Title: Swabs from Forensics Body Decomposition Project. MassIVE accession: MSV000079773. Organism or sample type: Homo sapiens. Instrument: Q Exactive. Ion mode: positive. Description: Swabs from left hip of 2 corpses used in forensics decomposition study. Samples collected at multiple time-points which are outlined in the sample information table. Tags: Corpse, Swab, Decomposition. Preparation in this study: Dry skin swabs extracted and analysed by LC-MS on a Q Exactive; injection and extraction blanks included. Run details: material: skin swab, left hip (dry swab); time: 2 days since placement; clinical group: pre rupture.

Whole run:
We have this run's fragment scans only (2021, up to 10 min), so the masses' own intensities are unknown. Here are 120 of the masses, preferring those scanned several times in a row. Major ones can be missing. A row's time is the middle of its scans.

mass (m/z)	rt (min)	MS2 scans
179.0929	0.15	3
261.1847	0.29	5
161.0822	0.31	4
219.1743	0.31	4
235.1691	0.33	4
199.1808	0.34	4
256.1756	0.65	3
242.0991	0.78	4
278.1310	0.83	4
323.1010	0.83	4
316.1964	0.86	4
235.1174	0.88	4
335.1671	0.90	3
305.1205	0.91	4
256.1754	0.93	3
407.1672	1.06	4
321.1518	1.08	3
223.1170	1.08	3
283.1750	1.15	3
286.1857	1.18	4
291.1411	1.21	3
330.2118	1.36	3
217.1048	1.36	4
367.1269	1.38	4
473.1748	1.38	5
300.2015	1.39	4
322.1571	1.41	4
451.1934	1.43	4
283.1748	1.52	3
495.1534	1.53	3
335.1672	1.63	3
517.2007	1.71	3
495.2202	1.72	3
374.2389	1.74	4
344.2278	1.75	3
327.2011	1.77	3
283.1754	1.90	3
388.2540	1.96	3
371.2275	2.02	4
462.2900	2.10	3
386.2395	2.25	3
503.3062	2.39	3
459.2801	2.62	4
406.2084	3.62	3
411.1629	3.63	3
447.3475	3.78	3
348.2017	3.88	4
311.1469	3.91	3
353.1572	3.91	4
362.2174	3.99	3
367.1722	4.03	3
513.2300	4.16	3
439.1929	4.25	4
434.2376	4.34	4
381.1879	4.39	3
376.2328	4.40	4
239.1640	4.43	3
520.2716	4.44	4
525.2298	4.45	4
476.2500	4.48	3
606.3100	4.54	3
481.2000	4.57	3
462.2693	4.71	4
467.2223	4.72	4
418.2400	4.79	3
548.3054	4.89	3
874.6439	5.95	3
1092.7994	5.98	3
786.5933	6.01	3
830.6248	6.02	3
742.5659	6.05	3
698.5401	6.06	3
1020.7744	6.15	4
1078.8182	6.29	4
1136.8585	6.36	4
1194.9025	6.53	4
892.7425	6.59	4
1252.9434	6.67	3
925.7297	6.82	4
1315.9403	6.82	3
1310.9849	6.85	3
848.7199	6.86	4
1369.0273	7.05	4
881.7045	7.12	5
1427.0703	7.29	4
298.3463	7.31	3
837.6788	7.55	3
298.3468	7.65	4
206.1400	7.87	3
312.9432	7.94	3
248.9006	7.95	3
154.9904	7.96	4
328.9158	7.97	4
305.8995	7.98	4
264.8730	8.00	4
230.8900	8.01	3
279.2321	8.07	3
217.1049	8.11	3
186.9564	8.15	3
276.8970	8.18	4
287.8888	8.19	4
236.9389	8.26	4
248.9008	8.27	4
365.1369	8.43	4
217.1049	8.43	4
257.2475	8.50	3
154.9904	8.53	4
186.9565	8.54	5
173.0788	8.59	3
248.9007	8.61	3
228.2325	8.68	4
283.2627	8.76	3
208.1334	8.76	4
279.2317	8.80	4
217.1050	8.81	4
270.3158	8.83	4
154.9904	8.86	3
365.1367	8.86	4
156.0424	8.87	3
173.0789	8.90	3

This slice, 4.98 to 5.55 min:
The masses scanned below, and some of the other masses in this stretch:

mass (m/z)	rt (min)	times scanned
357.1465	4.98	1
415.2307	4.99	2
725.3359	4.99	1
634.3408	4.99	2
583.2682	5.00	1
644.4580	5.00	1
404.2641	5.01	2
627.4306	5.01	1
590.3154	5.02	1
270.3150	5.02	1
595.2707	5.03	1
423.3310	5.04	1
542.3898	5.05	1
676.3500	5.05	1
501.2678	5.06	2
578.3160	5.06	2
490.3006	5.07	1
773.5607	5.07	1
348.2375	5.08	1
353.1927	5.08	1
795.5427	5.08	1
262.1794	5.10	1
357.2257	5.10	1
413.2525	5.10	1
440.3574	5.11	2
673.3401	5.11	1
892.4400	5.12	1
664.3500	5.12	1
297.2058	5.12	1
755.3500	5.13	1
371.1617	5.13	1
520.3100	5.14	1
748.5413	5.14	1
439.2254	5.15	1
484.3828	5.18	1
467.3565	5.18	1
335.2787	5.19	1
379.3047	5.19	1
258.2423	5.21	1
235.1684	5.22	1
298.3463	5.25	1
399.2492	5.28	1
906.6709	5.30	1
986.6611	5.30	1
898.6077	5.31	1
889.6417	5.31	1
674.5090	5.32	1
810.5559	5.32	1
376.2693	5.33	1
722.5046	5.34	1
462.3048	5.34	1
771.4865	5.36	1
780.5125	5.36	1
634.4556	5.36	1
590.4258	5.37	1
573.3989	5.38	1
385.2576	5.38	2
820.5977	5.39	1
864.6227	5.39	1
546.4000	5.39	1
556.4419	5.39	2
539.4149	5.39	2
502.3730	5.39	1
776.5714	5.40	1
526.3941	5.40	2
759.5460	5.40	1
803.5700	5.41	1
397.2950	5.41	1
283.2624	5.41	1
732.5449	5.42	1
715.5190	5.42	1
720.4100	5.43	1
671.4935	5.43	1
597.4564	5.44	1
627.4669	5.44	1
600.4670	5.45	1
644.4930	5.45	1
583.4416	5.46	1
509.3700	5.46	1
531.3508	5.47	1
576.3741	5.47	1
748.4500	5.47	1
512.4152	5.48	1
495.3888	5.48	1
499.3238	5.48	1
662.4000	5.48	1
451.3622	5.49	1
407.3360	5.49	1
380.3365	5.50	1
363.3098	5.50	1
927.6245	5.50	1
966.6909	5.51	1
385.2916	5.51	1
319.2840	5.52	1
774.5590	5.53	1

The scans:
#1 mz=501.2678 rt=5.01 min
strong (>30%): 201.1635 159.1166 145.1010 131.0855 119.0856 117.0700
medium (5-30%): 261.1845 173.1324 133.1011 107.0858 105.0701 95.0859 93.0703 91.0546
Ion C25H41O10+, likely [M+H]+ of C25H40O10; structure open. Estimated probability 0.79.
Annotated peaks:
  91.0546 C7H7+
  93.0703 C7H9+
  95.0859 C7H11+
  105.0701 C8H9+
  107.0858 C8H11+
  117.0700 C9H9+
  119.0856 C9H11+
  131.0855 C10H11+
  145.1010 C11H13+
  159.1166 C12H15+
  173.1324 C13H17+
  201.1635 C15H21+
  261.1845 C17H25O2+

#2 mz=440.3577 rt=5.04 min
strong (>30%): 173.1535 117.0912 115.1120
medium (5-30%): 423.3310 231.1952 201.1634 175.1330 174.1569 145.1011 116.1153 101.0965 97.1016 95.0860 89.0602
Ion C22H50NO7+, likely [M+NH4]+ of C22H46O7; structure open. Estimated probability 0.85. Likely class: Organooxygen compounds. This scan alone may not settle the call.
Possible structures for C22H46O7 [M+NH4]+ (probability):
  CCCCCCCCCCOCCOCCOCCOCCOCCOCCO: 37%
  CC(C)CCCCCCCOCCOCCOCCOCCOCCOCCO: 5%
  none of these: 58%
Annotated peaks:
  89.0602 C4H9O2+
  95.0860 C7H11+
  97.1016 C7H13+
  101.0965 C6H13O+
  115.1120 C7H15O+
  117.0912 C6H13O2+
  145.1011 C11H13+
  173.1535 C10H21O2+
  175.1330 C9H19O3+
  201.1634 C15H21+
  231.1952 C13H27O3+
  423.3310 C22H47O7+ (loss of NH3)

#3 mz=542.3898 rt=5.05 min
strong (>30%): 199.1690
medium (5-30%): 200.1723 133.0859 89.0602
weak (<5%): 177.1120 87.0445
[M+NH4]+ of C26H52O10, probably CCCCCCCCCC(=O)OCCOCCOCCOCCOCCOCCOCCOCCO. Estimated probability 0.71.
Possible structures for C26H52O10 [M+NH4]+ (probability):
  CCCCCCCCCC(=O)OCCOCCOCCOCCOCCOCCOCCOCCO: 71%
  none of these: 29%
Annotated peaks:
  89.0602 C4H9O2+ (*CCOCCO)
  199.1690 C12H23O2+ (*CCOC(=O)CCCCCCCCC)

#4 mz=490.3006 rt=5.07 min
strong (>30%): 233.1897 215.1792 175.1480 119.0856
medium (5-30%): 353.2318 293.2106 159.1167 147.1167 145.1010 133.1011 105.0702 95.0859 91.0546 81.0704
Ion C24H44NO9+, likely [M+NH4]+ of C24H40O9; structure open. Estimated probability 0.96.
Annotated peaks:
  81.0704 C6H9+
  91.0546 C7H7+
  95.0859 C7H11+
  105.0702 C8H9+
  119.0856 C9H11+
  145.1010 C11H13+
  147.1167 C11H15+
  159.1167 C12H15+
  175.1480 C13H19+
  215.1792 C16H23+
  233.1897 C16H25O+
  293.2106 C18H29O3+
  353.2318 C20H33O5+

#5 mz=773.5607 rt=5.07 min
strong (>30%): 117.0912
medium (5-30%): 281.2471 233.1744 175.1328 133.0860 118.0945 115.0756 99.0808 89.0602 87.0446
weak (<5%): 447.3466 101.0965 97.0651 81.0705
Tentatively CC(O)COC(C)COC(C)COC(C)COC(C)COC(C)COC(C)COC(C)COC(C)COC(C)COC(C)COC(C)COC(C)CO (C39H80O14, [M+H]+). Estimated probability 0.63. Likely class: Organooxygen compounds.
Possible structures for C39H80O14 [M+H]+ (probability):
  CC(O)COC(C)COC(C)COC(C)COC(C)COC(C)COC(C)COC(C)COC(C)COC(C)COC(C)COC(C)COC(C)CO: 63%
  none of these: 37%
Annotated peaks:
  87.0446 C4H7O2+
  89.0602 C4H9O2+
  99.0808 C6H11O+
  101.0965 C6H13O+
  115.0756 C6H11O2+
  117.0912 C6H13O2+
  175.1328 C9H19O3+
  233.1744 C12H25O4+
  281.2471 C18H33O2+

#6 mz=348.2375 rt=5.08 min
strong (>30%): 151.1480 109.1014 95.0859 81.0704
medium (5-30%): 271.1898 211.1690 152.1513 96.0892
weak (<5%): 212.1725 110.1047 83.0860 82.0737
Ion C17H34NO6+, likely [M+NH4]+ of C17H30O6; structure open. Estimated probability 0.99.
Possible structures for C17H30O6 [M+NH4]+ (probability):
  (3,7-diacetyloxy-2,8-dimethylnonan-5-yl) acetate, CC(=O)OC(CC(OC(C)=O)C(C)C)CC(OC(C)=O)C(C)C: 11%
  2,2-bis(acetyloxymethyl)nonyl acetate, CCCCCCCC(COC(C)=O)(COC(C)=O)COC(C)=O: 4%
  none of these: 85%
Annotated peaks:
  81.0704 C6H9+
  95.0859 C7H11+
  109.1014 C8H13+
  151.1480 C11H19+
  211.1690 C13H23O2+
  271.1898 C15H27O4+ (loss of C2H7NO2)

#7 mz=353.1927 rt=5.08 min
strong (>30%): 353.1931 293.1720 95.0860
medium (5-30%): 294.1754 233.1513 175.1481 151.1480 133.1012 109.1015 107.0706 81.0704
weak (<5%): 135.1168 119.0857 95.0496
Appears at about the same time as scan 6, and together they fit one molecule, C17H30O6, as [M+NH4]+ there and [M+Na]+ here. The ion is then C17H30NaO6+.
Annotated peaks:
  81.0704 C6H9+
  95.0496 C6H7O+
  95.0860 C7H11+
  107.0706 C4H11O3+
  109.1015 C8H13+
  119.0857 C9H11+
  135.1168 C10H15+
  151.1480 C11H19+
  175.1481 C13H19+
  233.1513 C13H22NaO2+
  293.1720 C15H26NaO4+ (loss of C2H4O2)
  353.1931 C17H30NaO6+ (precursor)

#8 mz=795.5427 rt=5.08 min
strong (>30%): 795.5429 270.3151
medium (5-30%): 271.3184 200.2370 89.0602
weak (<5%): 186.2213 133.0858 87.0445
Comes out with scan 5, and together they fit one molecule, C39H80O14, as [M+H]+ there and [M+Na]+ here. So this ion is probably C39H80NaO14+.

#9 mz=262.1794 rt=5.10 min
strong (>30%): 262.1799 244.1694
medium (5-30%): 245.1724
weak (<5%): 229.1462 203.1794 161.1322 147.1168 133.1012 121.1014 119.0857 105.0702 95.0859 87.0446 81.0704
Ion formula C16H24NO2+; adduct and structure open. Estimated probability 0.96.
Annotated peaks:
  81.0704 C6H9+
  87.0446 C4H7O2+
  95.0859 C7H11+
  105.0702 C8H9+
  119.0857 C9H11+
  121.1014 C9H13+
  147.1168 C11H15+
  161.1322 C12H17+
  203.1794 C15H23+ (loss of CHNO2)
  244.1694 C16H22NO+ (loss of H2O)
  262.1799 C16H24NO2+ (precursor)

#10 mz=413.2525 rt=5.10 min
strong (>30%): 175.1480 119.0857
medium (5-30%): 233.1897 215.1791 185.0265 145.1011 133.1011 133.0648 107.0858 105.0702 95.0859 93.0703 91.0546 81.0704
Ion C22H37O7+, likely [M+H]+ of C22H36O7; structure open. Estimated probability 0.81.
Annotated peaks:
  81.0704 C6H9+
  91.0546 C7H7+
  93.0703 C7H9+
  95.0859 C7H11+
  105.0702 C8H9+
  107.0858 C8H11+
  119.0857 C9H11+
  133.0648 C9H9O+
  145.1011 C11H13+
  175.1480 C13H19+
  215.1791 C16H23+
  233.1897 C16H25O+

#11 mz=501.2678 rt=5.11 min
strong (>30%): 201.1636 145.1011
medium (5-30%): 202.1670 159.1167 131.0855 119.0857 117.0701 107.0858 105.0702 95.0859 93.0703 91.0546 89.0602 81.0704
Ion formula probably C25H41O10+. Estimated probability 0.88.
Annotated peaks:
  81.0704 C6H9+
  89.0602 C4H9O2+
  91.0546 C7H7+
  93.0703 C7H9+
  95.0859 C7H11+
  105.0702 C8H9+
  107.0858 C8H11+
  117.0701 C9H9+
  119.0857 C9H11+
  131.0855 C10H11+
  145.1011 C11H13+
  159.1167 C12H15+
  201.1636 C15H21+

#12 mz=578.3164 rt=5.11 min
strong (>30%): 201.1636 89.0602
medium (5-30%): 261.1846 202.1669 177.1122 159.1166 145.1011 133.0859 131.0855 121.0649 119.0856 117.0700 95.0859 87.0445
Ion formula probably C27H48NO12+. Estimated probability 0.69.
Annotated peaks:
  87.0445 C4H7O2+
  89.0602 C4H9O2+
  95.0859 C7H11+
  117.0700 C9H9+
  119.0856 C9H11+
  121.0649 C8H9O+
  131.0855 C10H11+
  145.1011 C11H13+
  159.1166 C12H15+
  201.1636 C15H21+
  261.1846 C17H25O2+

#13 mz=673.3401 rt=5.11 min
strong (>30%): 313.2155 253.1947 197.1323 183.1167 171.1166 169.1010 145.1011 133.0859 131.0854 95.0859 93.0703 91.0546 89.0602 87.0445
Ion C33H53O14+, likely [M+H]+ of C33H52O14; structure open. Estimated probability 0.81.
Annotated peaks:
  87.0445 C4H7O2+
  89.0602 C4H9O2+
  91.0546 C7H7+
  93.0703 C7H9+
  95.0859 C7H11+
  131.0854 C10H11+
  145.1011 C11H13+
  169.1010 C13H13+
  171.1166 C13H15+
  183.1167 C14H15+
  197.1323 C15H17+
  253.1947 C19H25+
  313.2155 C21H29O2+

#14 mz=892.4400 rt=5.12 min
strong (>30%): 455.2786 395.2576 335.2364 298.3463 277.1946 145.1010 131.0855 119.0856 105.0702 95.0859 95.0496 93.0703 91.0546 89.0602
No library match. No formula scored well. Small ions: 145.1010 C11H13+, 131.0855 C10H11+, 119.0856 C9H11+, 105.0702 C8H9+, 95.0859 C7H11+, 93.0703 C7H9+, 91.0546 C7H7+, 89.0602 C4H9O2+.

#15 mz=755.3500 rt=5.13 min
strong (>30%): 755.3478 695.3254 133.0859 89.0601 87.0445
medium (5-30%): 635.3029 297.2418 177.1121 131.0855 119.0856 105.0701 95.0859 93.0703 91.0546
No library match. No formula scored well. Small ions: 131.0855 C10H11+, 119.0856 C9H11+, 105.0701 C8H9+, 95.0859 C7H11+, 93.0703 C7H9+, 91.0546 C7H7+, 89.0601 C4H9O2+, 87.0445 C4H7O2+.

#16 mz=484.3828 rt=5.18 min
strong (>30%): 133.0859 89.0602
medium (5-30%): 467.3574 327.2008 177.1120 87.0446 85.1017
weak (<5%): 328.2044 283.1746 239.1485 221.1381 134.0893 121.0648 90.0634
Tentatively CCCCCCCCCCOCCOCCOCCOCCOCCOCCOCCO or a related isomer (C24H50O8, [M+NH4]+). Estimated probability 0.65. Likely class: Organooxygen compounds.
Annotated peaks:
  85.1017 C6H13+
  87.0446 C4H7O2+
  89.0602 C4H9O2+
  327.2008 C14H31O8+
  467.3574 C24H51O8+ (loss of NH3)

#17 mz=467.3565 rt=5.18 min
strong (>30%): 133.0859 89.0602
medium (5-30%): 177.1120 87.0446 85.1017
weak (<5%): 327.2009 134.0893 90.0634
Comes out with scan 16, and the two masses fit one molecule, C24H50O8, as [M+NH4]+ there and [M+H]+ here. That would make the ion C24H51O8+.
Possible structures for C24H50O8 [M+H]+ (probability):
  CCCCCCCCCCOCCOCCOCCOCCOCCOCCOCCO: 47%
  none of these: 53%
Annotated peaks:
  85.1017 C6H13+
  87.0446 C4H7O2+
  89.0602 C4H9O2+

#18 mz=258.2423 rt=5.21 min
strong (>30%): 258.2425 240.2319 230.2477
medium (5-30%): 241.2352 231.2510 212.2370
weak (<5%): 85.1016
Ion C15H32NO2+, likely [M+H]+ of C15H31NO2; structure open. Estimated probability 0.95.
Annotated peaks:
  212.2370 C14H30N+ (loss of CH2O2)
  230.2477 C14H32NO+ (loss of CO)
  240.2319 C15H30NO+ (loss of H2O)
  258.2425 C15H32NO2+ (precursor)

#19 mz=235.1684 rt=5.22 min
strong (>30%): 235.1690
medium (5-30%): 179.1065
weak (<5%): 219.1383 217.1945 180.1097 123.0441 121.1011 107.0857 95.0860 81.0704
C15H22O2, seen as [M+H]+; assigned to 3,5-Ditert-butyl-4-hydroxybenzaldehyde, CC(C)(C)c1cc(C=O)cc(C(C)(C)C)c1O. Estimated probability 0.91.
Possible structures for C15H22O2 [M+H]+ (probability):
  3,5-Ditert-butyl-4-hydroxybenzaldehyde, CC(C)(C)c1cc(C=O)cc(C(C)(C)C)c1O: 91%
  3,5-Di-tert-butylsalicylaldehyde, CC(C)(C)c1cc(C=O)c(O)c(C(C)(C)C)c1: 5%
  none of these: 4%
Annotated peaks:
  123.0441 C7H7O2+
  179.1065 C11H15O2+ (*c1cc(C=O)cc(C(C)(C)C)c1O)
  235.1690 C15H23O2+ (precursor)

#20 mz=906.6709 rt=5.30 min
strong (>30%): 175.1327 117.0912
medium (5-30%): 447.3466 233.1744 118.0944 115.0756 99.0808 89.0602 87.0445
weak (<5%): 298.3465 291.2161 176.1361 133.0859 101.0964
[M+NH4]+ of C45H92O16, probably CC(O)COC(C)COC(C)COC(C)COC(C)COC(C)COC(C)COC(C)COC(C)COC(C)COC(C)COC(C)COC(C)COC(C)COC(C)CO. Estimated probability 0.76.
Possible structures for C45H92O16 [M+NH4]+ (probability):
  CC(O)COC(C)COC(C)COC(C)COC(C)COC(C)COC(C)COC(C)COC(C)COC(C)COC(C)COC(C)COC(C)COC(C)COC(C)CO: 76%
  none of these: 24%
Annotated peaks:
  87.0445 C4H7O2+
  89.0602 C4H9O2+ (*COC(C)CO)
  99.0808 C6H11O+
  101.0964 C6H13O+
  115.0756 C6H11O2+
  117.0912 C6H13O2+
  175.1327 C9H19O3+
  233.1744 C12H25O4+
  447.3466 C28H47O4+

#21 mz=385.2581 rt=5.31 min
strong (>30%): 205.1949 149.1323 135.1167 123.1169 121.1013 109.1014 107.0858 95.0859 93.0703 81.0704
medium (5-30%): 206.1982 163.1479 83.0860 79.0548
Ion C21H37O6+, likely [M+H]+ of C21H36O6; structure open. Estimated probability 0.83.
Annotated peaks:
  79.0548 C6H7+
  81.0704 C6H9+
  83.0860 C6H11+
  93.0703 C7H9+
  95.0859 C7H11+
  107.0858 C8H11+
  109.1014 C8H13+
  121.1013 C9H13+
  123.1169 C9H15+
  135.1167 C10H15+
  149.1323 C11H17+
  163.1479 C12H19+
  205.1949 C15H25+

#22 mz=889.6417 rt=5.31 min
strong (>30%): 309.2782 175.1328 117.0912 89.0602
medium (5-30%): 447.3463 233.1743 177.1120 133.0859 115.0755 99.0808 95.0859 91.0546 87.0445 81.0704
Appears at about the same time as scan 20, and together they fit one molecule, C45H92O16, as [M+NH4]+ there and [M+H]+ here. That would make the ion C45H93O16+.
Annotated peaks:
  81.0704 C6H9+
  87.0445 C4H7O2+
  89.0602 C4H9O2+
  91.0546 C7H7+
  95.0859 C7H11+
  99.0808 C6H11O+
  115.0755 C6H11O2+
  117.0912 C6H13O2+
  175.1328 C9H19O3+
  233.1743 C12H25O4+
  309.2782 C20H37O2+
  447.3463 C28H47O4+

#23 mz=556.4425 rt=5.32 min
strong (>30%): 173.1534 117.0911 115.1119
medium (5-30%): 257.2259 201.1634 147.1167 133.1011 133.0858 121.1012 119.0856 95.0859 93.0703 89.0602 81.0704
Tentatively Octaethylene glycol monododecyl ether, CCCCCCCCCCCCOCCOCCOCCOCCOCCOCCOCCOCCO or a related isomer (C28H58O9, [M+NH4]+). Estimated probability 0.52. Likely class: Organooxygen compounds. This scan alone may not settle the call.
Annotated peaks:
  81.0704 C6H9+
  89.0602 C4H9O2+
  93.0703 C7H9+
  95.0859 C7H11+
  115.1119 C7H15O+
  117.0911 C6H13O2+
  119.0856 C9H11+
  121.1012 C9H13+
  147.1167 C11H15+
  173.1534 C10H21O2+
  201.1634 C15H21+
  257.2259 C19H29+

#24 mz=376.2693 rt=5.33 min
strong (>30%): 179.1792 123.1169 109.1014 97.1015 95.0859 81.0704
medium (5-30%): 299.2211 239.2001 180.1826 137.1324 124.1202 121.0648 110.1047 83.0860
Ion C19H38NO6+, likely [M+NH4]+ of C19H34O6; structure open. Estimated probability 0.98.
Possible structures for C19H34O6 [M+NH4]+ (probability):
  (8,10-diacetyloxy-5,7,9-trimethyldecyl) acetate, CC(=O)OCCCCC(C)CC(C)C(OC(C)=O)C(C)COC(C)=O: 8%
  2,2-bis(acetyloxymethyl)undecyl acetate, CCCCCCCCCC(COC(C)=O)(COC(C)=O)COC(C)=O: 6%
  CCCCCCCCCCC(OC(C)=O)C(COC(C)=O)OC(C)=O (in silico): 3%
  none of these: 83%
Annotated peaks:
  81.0704 C6H9+
  83.0860 C6H11+
  95.0859 C7H11+
  97.1015 C7H13+
  109.1014 C8H13+
  121.0648 C8H9O+
  123.1169 C9H15+
  137.1324 C10H17+
  179.1792 C13H23+
  239.2001 C15H27O2+
  299.2211 C17H31O4+ (loss of C2H7NO2)

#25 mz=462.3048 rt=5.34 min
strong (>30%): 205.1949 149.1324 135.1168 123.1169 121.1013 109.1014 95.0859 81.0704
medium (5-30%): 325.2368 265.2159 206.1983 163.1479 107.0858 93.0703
Ion C23H44NO8+, likely [M+NH4]+ of C23H40O8; structure open. Estimated probability 0.95.
Annotated peaks:
  81.0704 C6H9+
  93.0703 C7H9+
  95.0859 C7H11+
  107.0858 C8H11+
  109.1014 C8H13+
  121.1013 C9H13+
  123.1169 C9H15+
  135.1168 C10H15+
  149.1324 C11H17+
  163.1479 C12H19+
  205.1949 C15H25+
  265.2159 C17H29O2+
  325.2368 C19H33O4+

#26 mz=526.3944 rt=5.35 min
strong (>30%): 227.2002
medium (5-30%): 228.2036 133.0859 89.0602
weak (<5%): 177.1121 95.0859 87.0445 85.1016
Likely CCCCCCCCCCCC(=O)OCCOCCOCCOCCOCCOCCOCCO or a close isomer (C26H52O9, [M+NH4]+). Estimated probability 0.72. Likely class: Fatty Acyls.
Annotated peaks:
  89.0602 C4H9O2+
  227.2002 C14H27O2+

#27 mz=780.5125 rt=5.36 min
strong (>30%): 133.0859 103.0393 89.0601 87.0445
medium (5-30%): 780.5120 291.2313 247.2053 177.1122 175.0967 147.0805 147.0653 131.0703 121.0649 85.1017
Tentatively CCCCCCCCCc1ccc(OCCOCCOCCOCCOCCOCCOCCOCCOCCOCCOCCOCC(=O)O)cc1 or a related isomer (C39H70O14, [M+NH4]+). Estimated probability 0.52.
Possible structures for C39H70O14 [M+NH4]+ (probability):
  CCCCCCCCCc1ccc(OCCOCCOCCOCCOCCOCCOCCOCCOCCOCCOCCOCC(=O)O)cc1: 43%
  CCC(C)CCC(CC)c1ccc(OCCOCCOCCOCCOCCOCCOCCOCCOCCOCCOCCOCC(=O)O)cc1: 6%
  none of these: 51%
Annotated peaks:
  85.1017 C6H13+
  87.0445 C4H7O2+
  89.0601 C4H9O2+
  103.0393 C4H7O3+
  121.0649 C8H9O+
  131.0703 C6H11O3+
  147.0653 C6H11O4+
  147.0805 C10H11O+
  175.0967 C8H15O4+
  247.2053 C17H27O+
  291.2313 C19H31O2+
  780.5120 C39H74NO14+ (precursor)

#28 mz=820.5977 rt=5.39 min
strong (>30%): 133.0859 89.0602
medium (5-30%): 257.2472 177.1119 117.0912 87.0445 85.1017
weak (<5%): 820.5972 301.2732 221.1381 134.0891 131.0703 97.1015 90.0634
Tentatively CCCCCCCCCCCCOCCOCCOCCOCCOCCOCCOCCOCCOCCOCCOCCOCCOCCOCCO or a related isomer (C40H82O15, [M+NH4]+). Estimated probability 0.56. Likely class: Organooxygen compounds.
Annotated peaks:
  85.1017 C6H13+
  87.0445 C4H7O2+
  89.0602 C4H9O2+
  117.0912 C6H13O2+
  131.0703 C6H11O3+
  257.2472 C16H33O2+
  820.5972 C40H86NO15+ (precursor)

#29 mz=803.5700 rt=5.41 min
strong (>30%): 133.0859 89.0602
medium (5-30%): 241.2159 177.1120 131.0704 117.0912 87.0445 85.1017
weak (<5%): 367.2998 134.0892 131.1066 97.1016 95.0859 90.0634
Appears at about the same time as scan 28, and the two masses fit one molecule, C40H82O15, as [M+NH4]+ there and [M+H]+ here. The ion is then C40H83O15+.
Annotated peaks:
  85.1017 C6H13+
  87.0445 C4H7O2+
  89.0602 C4H9O2+
  117.0912 C6H13O2+
  131.0704 C6H11O3+
  131.1066 C7H15O2+
  241.2159 C15H29O2+

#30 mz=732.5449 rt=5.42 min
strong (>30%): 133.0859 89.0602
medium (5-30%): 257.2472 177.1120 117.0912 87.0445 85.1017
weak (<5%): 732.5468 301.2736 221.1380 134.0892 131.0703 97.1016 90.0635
Tentatively CCCCCCCCCCCCOCCOCCOCCOCCOCCOCCOCCOCCOCCOCCOCCOCCO or a related isomer (C36H74O13, [M+NH4]+). Estimated probability 0.55. Likely class: Organooxygen compounds.
Annotated peaks:
  85.1017 C6H13+
  87.0445 C4H7O2+
  89.0602 C4H9O2+
  97.1016 C7H13+
  117.0912 C6H13O2+
  257.2472 C16H33O2+
  732.5468 C36H78NO13+ (precursor)

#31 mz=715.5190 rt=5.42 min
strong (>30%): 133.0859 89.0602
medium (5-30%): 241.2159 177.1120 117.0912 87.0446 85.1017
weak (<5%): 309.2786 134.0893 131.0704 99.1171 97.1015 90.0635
Appears at about the same time as scan 30, and together they fit one molecule, C36H74O13, as [M+NH4]+ there and [M+H]+ here. So this ion is probably C36H75O13+.
Annotated peaks:
  85.1017 C6H13+
  87.0446 C4H7O2+
  89.0602 C4H9O2+
  117.0912 C6H13O2+
  241.2159 C15H29O2+

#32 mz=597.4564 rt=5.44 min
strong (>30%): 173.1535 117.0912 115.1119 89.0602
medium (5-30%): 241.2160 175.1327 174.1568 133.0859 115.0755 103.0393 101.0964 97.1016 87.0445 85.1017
Ion C31H65O10+, likely [M+H]+ of C31H64O10; structure open. Estimated probability 0.91. Likely class: Organooxygen compounds.
Possible structures for C31H64O10 [M+H]+ (probability):
  CCCCOCC(C)OCC(C)OCC(C)OCC(C)OCC(C)OCC(C)OCC(C)OCC(C)OCC(C)O: 18%
  CCCCOC(C)COC(C)COC(C)COC(C)COC(C)COC(C)COC(C)COC(C)COC(C)CO: 11%
  none of these: 71%
Annotated peaks:
  85.1017 C6H13+
  87.0445 C4H7O2+
  89.0602 C4H9O2+
  97.1016 C7H13+
  101.0964 C6H13O+
  103.0393 C4H7O3+
  115.0755 C6H11O2+
  115.1119 C7H15O+
  117.0912 C6H13O2+
  173.1535 C10H21O2+
  175.1327 C9H19O3+
  241.2160 C15H29O2+

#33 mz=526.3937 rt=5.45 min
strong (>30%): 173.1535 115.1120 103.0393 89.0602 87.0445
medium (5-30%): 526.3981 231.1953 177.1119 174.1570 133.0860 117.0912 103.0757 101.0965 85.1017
Ion C26H56NO9+, likely [M+NH4]+ of C26H52O9; structure open. Estimated probability 0.95.
Annotated peaks:
  85.1017 C6H13+
  87.0445 C4H7O2+
  89.0602 C4H9O2+
  101.0965 C6H13O+
  103.0393 C4H7O3+
  103.0757 C5H11O2+
  115.1120 C7H15O+
  117.0912 C6H13O2+
  173.1535 C10H21O2+
  231.1953 C13H27O3+
  526.3981 C26H56NO9+ (precursor)

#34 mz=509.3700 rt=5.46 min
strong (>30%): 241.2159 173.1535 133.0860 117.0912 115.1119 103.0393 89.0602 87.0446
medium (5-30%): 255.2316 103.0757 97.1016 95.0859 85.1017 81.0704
Elutes with scan 26, and together they fit one molecule, C26H52O9, as [M+NH4]+ there and [M+H]+ here. So this ion is probably C26H53O9+.
Annotated peaks:
  81.0704 C6H9+
  85.1017 C6H13+
  87.0446 C4H7O2+
  89.0602 C4H9O2+
  95.0859 C7H11+
  97.1016 C7H13+
  103.0393 C4H7O3+
  103.0757 C5H11O2+
  115.1119 C7H15O+
  117.0912 C6H13O2+
  173.1535 C10H21O2+
  241.2159 C15H29O2+
  255.2316 C16H31O2+

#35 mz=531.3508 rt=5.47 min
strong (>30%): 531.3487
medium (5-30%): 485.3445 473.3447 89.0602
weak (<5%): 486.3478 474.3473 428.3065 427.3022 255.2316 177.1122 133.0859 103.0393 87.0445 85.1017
Comes out with scan 26, and together they fit one molecule, C26H52O9, as [M+NH4]+ there and [M+Na]+ here. So this ion is probably C26H52NaO9+.
Annotated peaks:
  85.1017 C6H13+
  87.0445 C4H7O2+
  89.0602 C4H9O2+
  103.0393 C4H7O3+
  255.2316 C16H31O2+
  427.3022 C22H44NaO6+
  473.3447 C24H50NaO7+ (loss of C2H2O2)
  485.3445 C25H50NaO7+ (loss of CH2O2)
  531.3487 C26H52NaO9+ (precursor)

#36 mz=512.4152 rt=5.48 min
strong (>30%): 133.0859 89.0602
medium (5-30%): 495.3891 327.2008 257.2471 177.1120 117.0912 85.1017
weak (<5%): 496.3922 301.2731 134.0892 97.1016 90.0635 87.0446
Likely Dodecylheptaglycol, CCCCCCCCCCCCOCCOCCOCCOCCOCCOCCOCCO or a close isomer (C26H54O8, [M+NH4]+). Estimated probability 0.70. Likely class: Organooxygen compounds.
Annotated peaks:
  85.1017 C6H13+
  89.0602 C4H9O2+
  117.0912 C6H13O2+
  257.2471 C16H33O2+
  327.2008 C14H31O8+
  495.3891 C26H55O8+ (loss of NH3)

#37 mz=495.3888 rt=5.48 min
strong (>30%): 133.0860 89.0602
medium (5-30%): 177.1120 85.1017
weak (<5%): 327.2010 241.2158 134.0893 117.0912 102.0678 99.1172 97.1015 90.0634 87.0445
Elutes with scan 36, and together they fit one molecule, C26H54O8, as [M+NH4]+ there and [M+H]+ here. That would make the ion C26H55O8+.
Annotated peaks:
  85.1017 C6H13+
  87.0445 C4H7O2+
  89.0602 C4H9O2+
  241.2158 C15H29O2+

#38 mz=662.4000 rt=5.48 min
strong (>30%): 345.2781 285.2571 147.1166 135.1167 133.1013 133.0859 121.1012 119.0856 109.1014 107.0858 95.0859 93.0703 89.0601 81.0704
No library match. Ranked ion formulas (unconfirmed): C29H60NO15+, score 0.15. Small ions: 147.1166 C11H15+, 135.1167 C10H15+, 121.1012 C9H13+, 119.0856 C9H11+, 109.1014 C8H13+, 107.0858 C8H11+, 95.0859 C7H11+, 93.0703 C7H9+, 89.0601 C4H9O2+, 81.0704 C6H9+.

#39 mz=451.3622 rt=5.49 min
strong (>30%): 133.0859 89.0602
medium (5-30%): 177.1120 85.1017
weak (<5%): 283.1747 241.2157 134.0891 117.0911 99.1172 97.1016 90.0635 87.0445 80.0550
Ion formula C24H51O7+; adduct and structure open. Estimated probability 1.00.
Annotated peaks:
  85.1017 C6H13+
  283.1747 C12H27O7+

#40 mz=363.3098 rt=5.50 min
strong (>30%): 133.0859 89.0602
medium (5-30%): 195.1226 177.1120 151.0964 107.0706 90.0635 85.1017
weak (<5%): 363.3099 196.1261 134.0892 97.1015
Ion formula C20H43O5+; adduct and structure open. Estimated probability 1.00. Likely class: Organooxygen compounds.
Annotated peaks:
  85.1017 C6H13+
  107.0706 C4H11O3+
  151.0964 C6H15O4+
  195.1226 C8H19O5+
  363.3099 C20H43O5+ (precursor)

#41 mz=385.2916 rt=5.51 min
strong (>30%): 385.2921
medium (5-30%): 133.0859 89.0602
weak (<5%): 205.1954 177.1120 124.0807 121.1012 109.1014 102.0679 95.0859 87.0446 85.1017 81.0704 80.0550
Tentatively 3,6,9,12-Tetraoxatetracosan-1-ol, CCCCCCCCCCCCOCCOCCOCCOCCO or a related isomer (C20H42O5, [M+Na]+). Estimated probability 0.54. Likely class: Organooxygen compounds. Another ion of the same compound would help confirm this.
Annotated peaks:
  81.0704 C6H9+
  85.1017 C6H13+
  87.0446 C4H7O2+
  95.0859 C7H11+
  109.1014 C8H13+
  385.2921 C20H42NaO5+ (precursor)

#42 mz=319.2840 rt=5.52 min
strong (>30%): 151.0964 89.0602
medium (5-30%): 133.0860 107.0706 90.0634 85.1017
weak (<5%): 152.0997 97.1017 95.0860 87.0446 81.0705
Formula C18H38O4, ion [M+H]+. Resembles Triethylene Glycol Monododecyl Ether (CCCCCCCCCCCCOCCOCCOCCO) but not peak for peak; possibly an isomer. Branching and double-bond position are not determined by this spectrum.
Annotated peaks:
  85.1017 C6H13+
  97.1017 C7H13+
  107.0706 C4H11O3+
  151.0964 C6H15O4+

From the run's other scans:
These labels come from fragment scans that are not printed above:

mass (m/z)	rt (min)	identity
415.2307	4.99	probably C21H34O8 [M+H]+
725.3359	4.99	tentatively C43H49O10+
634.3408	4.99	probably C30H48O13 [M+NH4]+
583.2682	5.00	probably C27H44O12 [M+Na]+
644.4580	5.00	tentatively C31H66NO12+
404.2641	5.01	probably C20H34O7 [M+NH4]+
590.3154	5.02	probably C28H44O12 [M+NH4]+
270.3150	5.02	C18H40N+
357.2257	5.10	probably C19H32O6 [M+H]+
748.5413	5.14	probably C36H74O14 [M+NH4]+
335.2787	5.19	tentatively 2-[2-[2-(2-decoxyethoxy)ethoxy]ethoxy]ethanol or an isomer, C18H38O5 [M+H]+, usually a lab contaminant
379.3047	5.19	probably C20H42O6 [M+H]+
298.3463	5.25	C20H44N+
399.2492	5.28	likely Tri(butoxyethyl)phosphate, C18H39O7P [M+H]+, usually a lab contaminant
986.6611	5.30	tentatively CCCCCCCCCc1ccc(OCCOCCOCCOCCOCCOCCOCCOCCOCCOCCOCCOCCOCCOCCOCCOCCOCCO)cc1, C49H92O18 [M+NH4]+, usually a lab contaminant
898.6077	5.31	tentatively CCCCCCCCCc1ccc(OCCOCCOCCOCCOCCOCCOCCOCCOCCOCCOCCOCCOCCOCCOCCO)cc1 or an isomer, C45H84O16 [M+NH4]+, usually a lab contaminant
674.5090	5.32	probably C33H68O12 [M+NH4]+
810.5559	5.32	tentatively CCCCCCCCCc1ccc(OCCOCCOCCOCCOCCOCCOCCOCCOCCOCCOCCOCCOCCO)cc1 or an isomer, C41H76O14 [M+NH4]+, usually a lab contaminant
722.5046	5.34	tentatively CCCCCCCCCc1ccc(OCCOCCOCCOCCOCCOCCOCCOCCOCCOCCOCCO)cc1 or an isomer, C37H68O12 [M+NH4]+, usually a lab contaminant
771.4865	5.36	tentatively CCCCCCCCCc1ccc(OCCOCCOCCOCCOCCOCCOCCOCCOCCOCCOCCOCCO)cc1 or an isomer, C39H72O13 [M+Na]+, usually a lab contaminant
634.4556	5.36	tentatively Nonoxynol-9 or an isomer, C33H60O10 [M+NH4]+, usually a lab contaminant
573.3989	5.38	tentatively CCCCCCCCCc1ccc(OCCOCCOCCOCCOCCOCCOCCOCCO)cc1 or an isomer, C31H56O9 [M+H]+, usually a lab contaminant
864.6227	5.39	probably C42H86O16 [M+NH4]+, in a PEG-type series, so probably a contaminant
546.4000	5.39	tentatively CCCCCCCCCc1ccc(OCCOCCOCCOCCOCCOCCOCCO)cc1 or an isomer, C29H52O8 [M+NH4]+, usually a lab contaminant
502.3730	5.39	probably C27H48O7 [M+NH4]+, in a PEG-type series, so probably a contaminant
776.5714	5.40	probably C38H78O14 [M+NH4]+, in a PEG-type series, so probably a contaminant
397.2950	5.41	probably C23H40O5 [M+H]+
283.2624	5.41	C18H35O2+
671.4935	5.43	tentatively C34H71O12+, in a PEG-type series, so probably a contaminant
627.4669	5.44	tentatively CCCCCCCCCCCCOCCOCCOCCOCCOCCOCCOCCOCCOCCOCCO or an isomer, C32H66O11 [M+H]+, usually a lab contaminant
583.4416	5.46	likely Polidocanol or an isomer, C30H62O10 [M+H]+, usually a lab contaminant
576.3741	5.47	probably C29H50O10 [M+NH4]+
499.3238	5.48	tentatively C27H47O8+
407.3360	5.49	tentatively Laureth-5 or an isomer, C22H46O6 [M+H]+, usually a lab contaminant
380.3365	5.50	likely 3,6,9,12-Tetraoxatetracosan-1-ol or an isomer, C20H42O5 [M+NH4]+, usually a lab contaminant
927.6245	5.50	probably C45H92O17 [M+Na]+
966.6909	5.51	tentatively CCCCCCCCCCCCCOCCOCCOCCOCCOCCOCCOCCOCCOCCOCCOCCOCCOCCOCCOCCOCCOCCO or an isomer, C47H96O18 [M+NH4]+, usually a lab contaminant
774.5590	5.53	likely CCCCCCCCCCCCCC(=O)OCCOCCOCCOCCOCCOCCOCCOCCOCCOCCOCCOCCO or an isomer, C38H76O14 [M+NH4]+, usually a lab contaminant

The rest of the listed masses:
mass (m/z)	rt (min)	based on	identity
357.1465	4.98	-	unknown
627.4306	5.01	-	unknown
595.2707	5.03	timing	probably [M+Na]+ of the molecule that gives 590.3154 (C28H44O12)
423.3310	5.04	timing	probably [M+H]+ of the molecule that gives 440.3574 (C22H46O7)
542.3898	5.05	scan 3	likely CCCCCCCCCC(=O)OCCOCCOCCOCCOCCOCCOCCOCCO, C26H52O10 [M+NH4]+, usually a lab contaminant
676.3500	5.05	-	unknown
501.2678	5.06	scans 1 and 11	probably C25H40O10 [M+H]+
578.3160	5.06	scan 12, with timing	probably [M+NH4]+ of the molecule that gives 583.2682 (C27H44O12)
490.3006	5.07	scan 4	probably C24H40O9 [M+NH4]+
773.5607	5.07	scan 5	tentatively CC(O)COC(C)COC(C)COC(C)COC(C)COC(C)COC(C)COC(C)COC(C)COC(C)COC(C)COC(C)COC(C)CO, C39H80O14 [M+H]+, usually a lab contaminant
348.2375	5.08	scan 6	probably C17H30O6 [M+NH4]+
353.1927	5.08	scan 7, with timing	probably [M+Na]+ of the molecule that gives 348.2375 (C17H30O6)
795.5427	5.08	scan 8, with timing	probably [M+Na]+ of the molecule that gives 773.5607 (C39H80O14), usually a lab contaminant
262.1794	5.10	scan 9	C16H24NO2+
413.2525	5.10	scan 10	probably C22H36O7 [M+H]+
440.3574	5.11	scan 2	probably C22H46O7 [M+NH4]+
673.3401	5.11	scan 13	probably C33H52O14 [M+H]+
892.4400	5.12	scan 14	unknown
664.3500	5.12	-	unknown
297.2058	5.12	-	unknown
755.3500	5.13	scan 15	unknown
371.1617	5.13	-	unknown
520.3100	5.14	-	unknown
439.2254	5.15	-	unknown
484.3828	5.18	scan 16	tentatively CCCCCCCCCCOCCOCCOCCOCCOCCOCCOCCO or an isomer, C24H50O8 [M+NH4]+, usually a lab contaminant
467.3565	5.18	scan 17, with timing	probably [M+H]+ of the molecule that gives 484.3828 (tentatively CCCCCCCCCCOCCOCCOCCOCCOCCOCCOCCO or an isomer), usually a lab contaminant
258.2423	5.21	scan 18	probably C15H31NO2 [M+H]+
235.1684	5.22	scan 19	3,5-Ditert-butyl-4-hydroxybenzaldehyde, C15H22O2 [M+H]+, usually a lab contaminant
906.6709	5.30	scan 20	likely CC(O)COC(C)COC(C)COC(C)COC(C)COC(C)COC(C)COC(C)COC(C)COC(C)COC(C)COC(C)COC(C)COC(C)COC(C)CO, C45H92O16 [M+NH4]+, usually a lab contaminant
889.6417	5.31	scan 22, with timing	probably [M+H]+ of the molecule that gives 906.6709 (C45H92O16), usually a lab contaminant
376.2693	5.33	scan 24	probably C19H34O6 [M+NH4]+
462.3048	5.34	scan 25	probably C23H40O8 [M+NH4]+
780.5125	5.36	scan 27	tentatively CCCCCCCCCc1ccc(OCCOCCOCCOCCOCCOCCOCCOCCOCCOCCOCCOCC(=O)O)cc1 or an isomer, C39H70O14 [M+NH4]+, usually a lab contaminant
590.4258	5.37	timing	probably [M+NH4]+ of the molecule that gives 573.3989 (tentatively CCCCCCCCCc1ccc(OCCOCCOCCOCCOCCOCCOCCOCCO)cc1 or an isomer), usually a lab contaminant
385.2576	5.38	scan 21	probably C21H36O6 [M+H]+
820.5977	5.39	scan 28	tentatively CCCCCCCCCCCCOCCOCCOCCOCCOCCOCCOCCOCCOCCOCCOCCOCCOCCOCCO or an isomer, C40H82O15 [M+NH4]+, usually a lab contaminant
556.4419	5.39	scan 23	tentatively Octaethylene glycol monododecyl ether or an isomer, C28H58O9 [M+NH4]+, usually a lab contaminant
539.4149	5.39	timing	probably [M+H]+ of the molecule that gives 556.4419 (tentatively Octaethylene glycol monododecyl ether or an isomer), usually a lab contaminant
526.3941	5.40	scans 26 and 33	likely CCCCCCCCCCCC(=O)OCCOCCOCCOCCOCCOCCOCCO or an isomer, C26H52O9 [M+NH4]+, usually a lab contaminant
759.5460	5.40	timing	probably [M+H]+ of the molecule that gives 776.5714 (C38H78O14), in a PEG-type series, so probably a contaminant
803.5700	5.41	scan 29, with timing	probably [M+H]+ of the molecule that gives 820.5977 (C40H82O15), usually a lab contaminant
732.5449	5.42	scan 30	tentatively CCCCCCCCCCCCOCCOCCOCCOCCOCCOCCOCCOCCOCCOCCOCCOCCO or an isomer, C36H74O13 [M+NH4]+, usually a lab contaminant
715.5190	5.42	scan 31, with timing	probably [M+H]+ of the molecule that gives 732.5449 (C36H74O13), usually a lab contaminant
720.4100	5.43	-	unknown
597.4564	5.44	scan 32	probably C31H64O10 [M+H]+, in a PEG-type series, so probably a contaminant
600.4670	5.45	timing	probably [M+NH4]+ of the molecule that gives 583.4416 (likely Polidocanol or an isomer), usually a lab contaminant
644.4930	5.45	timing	probably [M+NH4]+ of the molecule that gives 627.4669 (tentatively CCCCCCCCCCCCOCCOCCOCCOCCOCCOCCOCCOCCOCCOCCO or an isomer), usually a lab contaminant
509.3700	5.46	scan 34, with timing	probably [M+H]+ of the molecule that gives 526.3941 (likely CCCCCCCCCCCC(=O)OCCOCCOCCOCCOCCOCCOCCO or an isomer), usually a lab contaminant
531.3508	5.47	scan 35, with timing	probably [M+Na]+ of the molecule that gives 526.3941 (likely CCCCCCCCCCCC(=O)OCCOCCOCCOCCOCCOCCOCCO or an isomer), usually a lab contaminant
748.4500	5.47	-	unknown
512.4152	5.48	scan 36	likely Dodecylheptaglycol or an isomer, C26H54O8 [M+NH4]+, usually a lab contaminant
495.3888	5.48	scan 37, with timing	probably [M+H]+ of the molecule that gives 512.4152 (likely Dodecylheptaglycol or an isomer), usually a lab contaminant
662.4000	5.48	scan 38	unknown
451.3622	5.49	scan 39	C24H51O7+, in a PEG-type series, so probably a contaminant
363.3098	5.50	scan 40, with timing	probably [M+H]+ of the molecule that gives 380.3365 (likely 3,6,9,12-Tetraoxatetracosan-1-ol or an isomer), usually a lab contaminant
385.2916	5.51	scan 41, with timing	probably [M+Na]+ of the molecule that gives 380.3365 (likely 3,6,9,12-Tetraoxatetracosan-1-ol or an isomer), usually a lab contaminant
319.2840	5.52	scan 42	tentatively Triethylene Glycol Monododecyl Ether or an isomer, C18H38O4 [M+H]+, usually a lab contaminant

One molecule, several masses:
- At 5.00 min, 2 masses probably come from one molecule, C27H44O12: 583.2682 [M+Na]+ and 578.3160 [M+NH4]+.
- At 5.02 min, 2 masses probably come from one molecule, C28H44O12: 590.3154 [M+NH4]+ and 595.2707 [M+Na]+.
- At 5.07 min, 2 masses probably come from one molecule, tentatively CC(O)COC(C)COC(C)COC(C)COC(C)COC(C)COC(C)COC(C)COC(C)COC(C)COC(C)COC(C)COC(C)CO (C39H80O14), usually a lab contaminant: 773.5607 [M+H]+ and 795.5427 [M+Na]+.
- At 5.08 min, 2 masses probably come from one molecule, C17H30O6: 348.2375 [M+NH4]+ and 353.1927 [M+Na]+.
- At 5.11 min, 2 masses probably come from one molecule, C22H46O7: 440.3574 [M+NH4]+ and 423.3310 [M+H]+.
- At 5.18 min, 2 masses probably come from one molecule, tentatively CCCCCCCCCCOCCOCCOCCOCCOCCOCCOCCO or an isomer (C24H50O8), usually a lab contaminant: 484.3828 [M+NH4]+ and 467.3565 [M+H]+.
- At 5.30 min, 2 masses probably come from one molecule, likely CC(O)COC(C)COC(C)COC(C)COC(C)COC(C)COC(C)COC(C)COC(C)COC(C)COC(C)COC(C)COC(C)COC(C)COC(C)CO (C45H92O16), usually a lab contaminant: 906.6709 [M+NH4]+ and 889.6417 [M+H]+.
- At 5.38 min, 2 masses probably come from one molecule, tentatively CCCCCCCCCc1ccc(OCCOCCOCCOCCOCCOCCOCCOCCO)cc1 or an isomer (C31H56O9), usually a lab contaminant: 573.3989 [M+H]+ and 590.4258 [M+NH4]+.
- At 5.39 min, 2 masses probably come from one molecule, tentatively CCCCCCCCCCCCOCCOCCOCCOCCOCCOCCOCCOCCOCCOCCOCCOCCOCCOCCO or an isomer (C40H82O15), usually a lab contaminant: 820.5977 [M+NH4]+ and 803.5700 [M+H]+.
- At 5.39 min, 2 masses probably come from one molecule, tentatively Octaethylene glycol monododecyl ether or an isomer (C28H58O9), usually a lab contaminant: 556.4419 [M+NH4]+ and 539.4149 [M+H]+.
- At 5.40 min, 2 masses probably come from one molecule, C38H78O14, in a PEG-type series, so probably a contaminant: 776.5714 [M+NH4]+ and 759.5460 [M+H]+.
- At 5.40 min, 3 masses probably come from one molecule, likely CCCCCCCCCCCC(=O)OCCOCCOCCOCCOCCOCCOCCO or an isomer (C26H52O9), usually a lab contaminant: 526.3941 [M+NH4]+, 509.3700 [M+H]+ and 531.3508 [M+Na]+.
- At 5.42 min, 2 masses probably come from one molecule, tentatively CCCCCCCCCCCCOCCOCCOCCOCCOCCOCCOCCOCCOCCOCCOCCOCCO or an isomer (C36H74O13), usually a lab contaminant: 732.5449 [M+NH4]+ and 715.5190 [M+H]+.
- At 5.44 min, 2 masses probably come from one molecule, tentatively CCCCCCCCCCCCOCCOCCOCCOCCOCCOCCOCCOCCOCCOCCO or an isomer (C32H66O11), usually a lab contaminant: 627.4669 [M+H]+ and 644.4930 [M+NH4]+.
- At 5.46 min, 2 masses probably come from one molecule, likely Polidocanol or an isomer (C30H62O10), usually a lab contaminant: 583.4416 [M+H]+ and 600.4670 [M+NH4]+.
- At 5.48 min, 2 masses probably come from one molecule, likely Dodecylheptaglycol or an isomer (C26H54O8), usually a lab contaminant: 512.4152 [M+NH4]+ and 495.3888 [M+H]+.
- At 5.50 min, 3 masses probably come from one molecule, likely 3,6,9,12-Tetraoxatetracosan-1-ol or an isomer (C20H42O5), usually a lab contaminant: 380.3365 [M+NH4]+, 363.3098 [M+H]+ and 385.2916 [M+Na]+.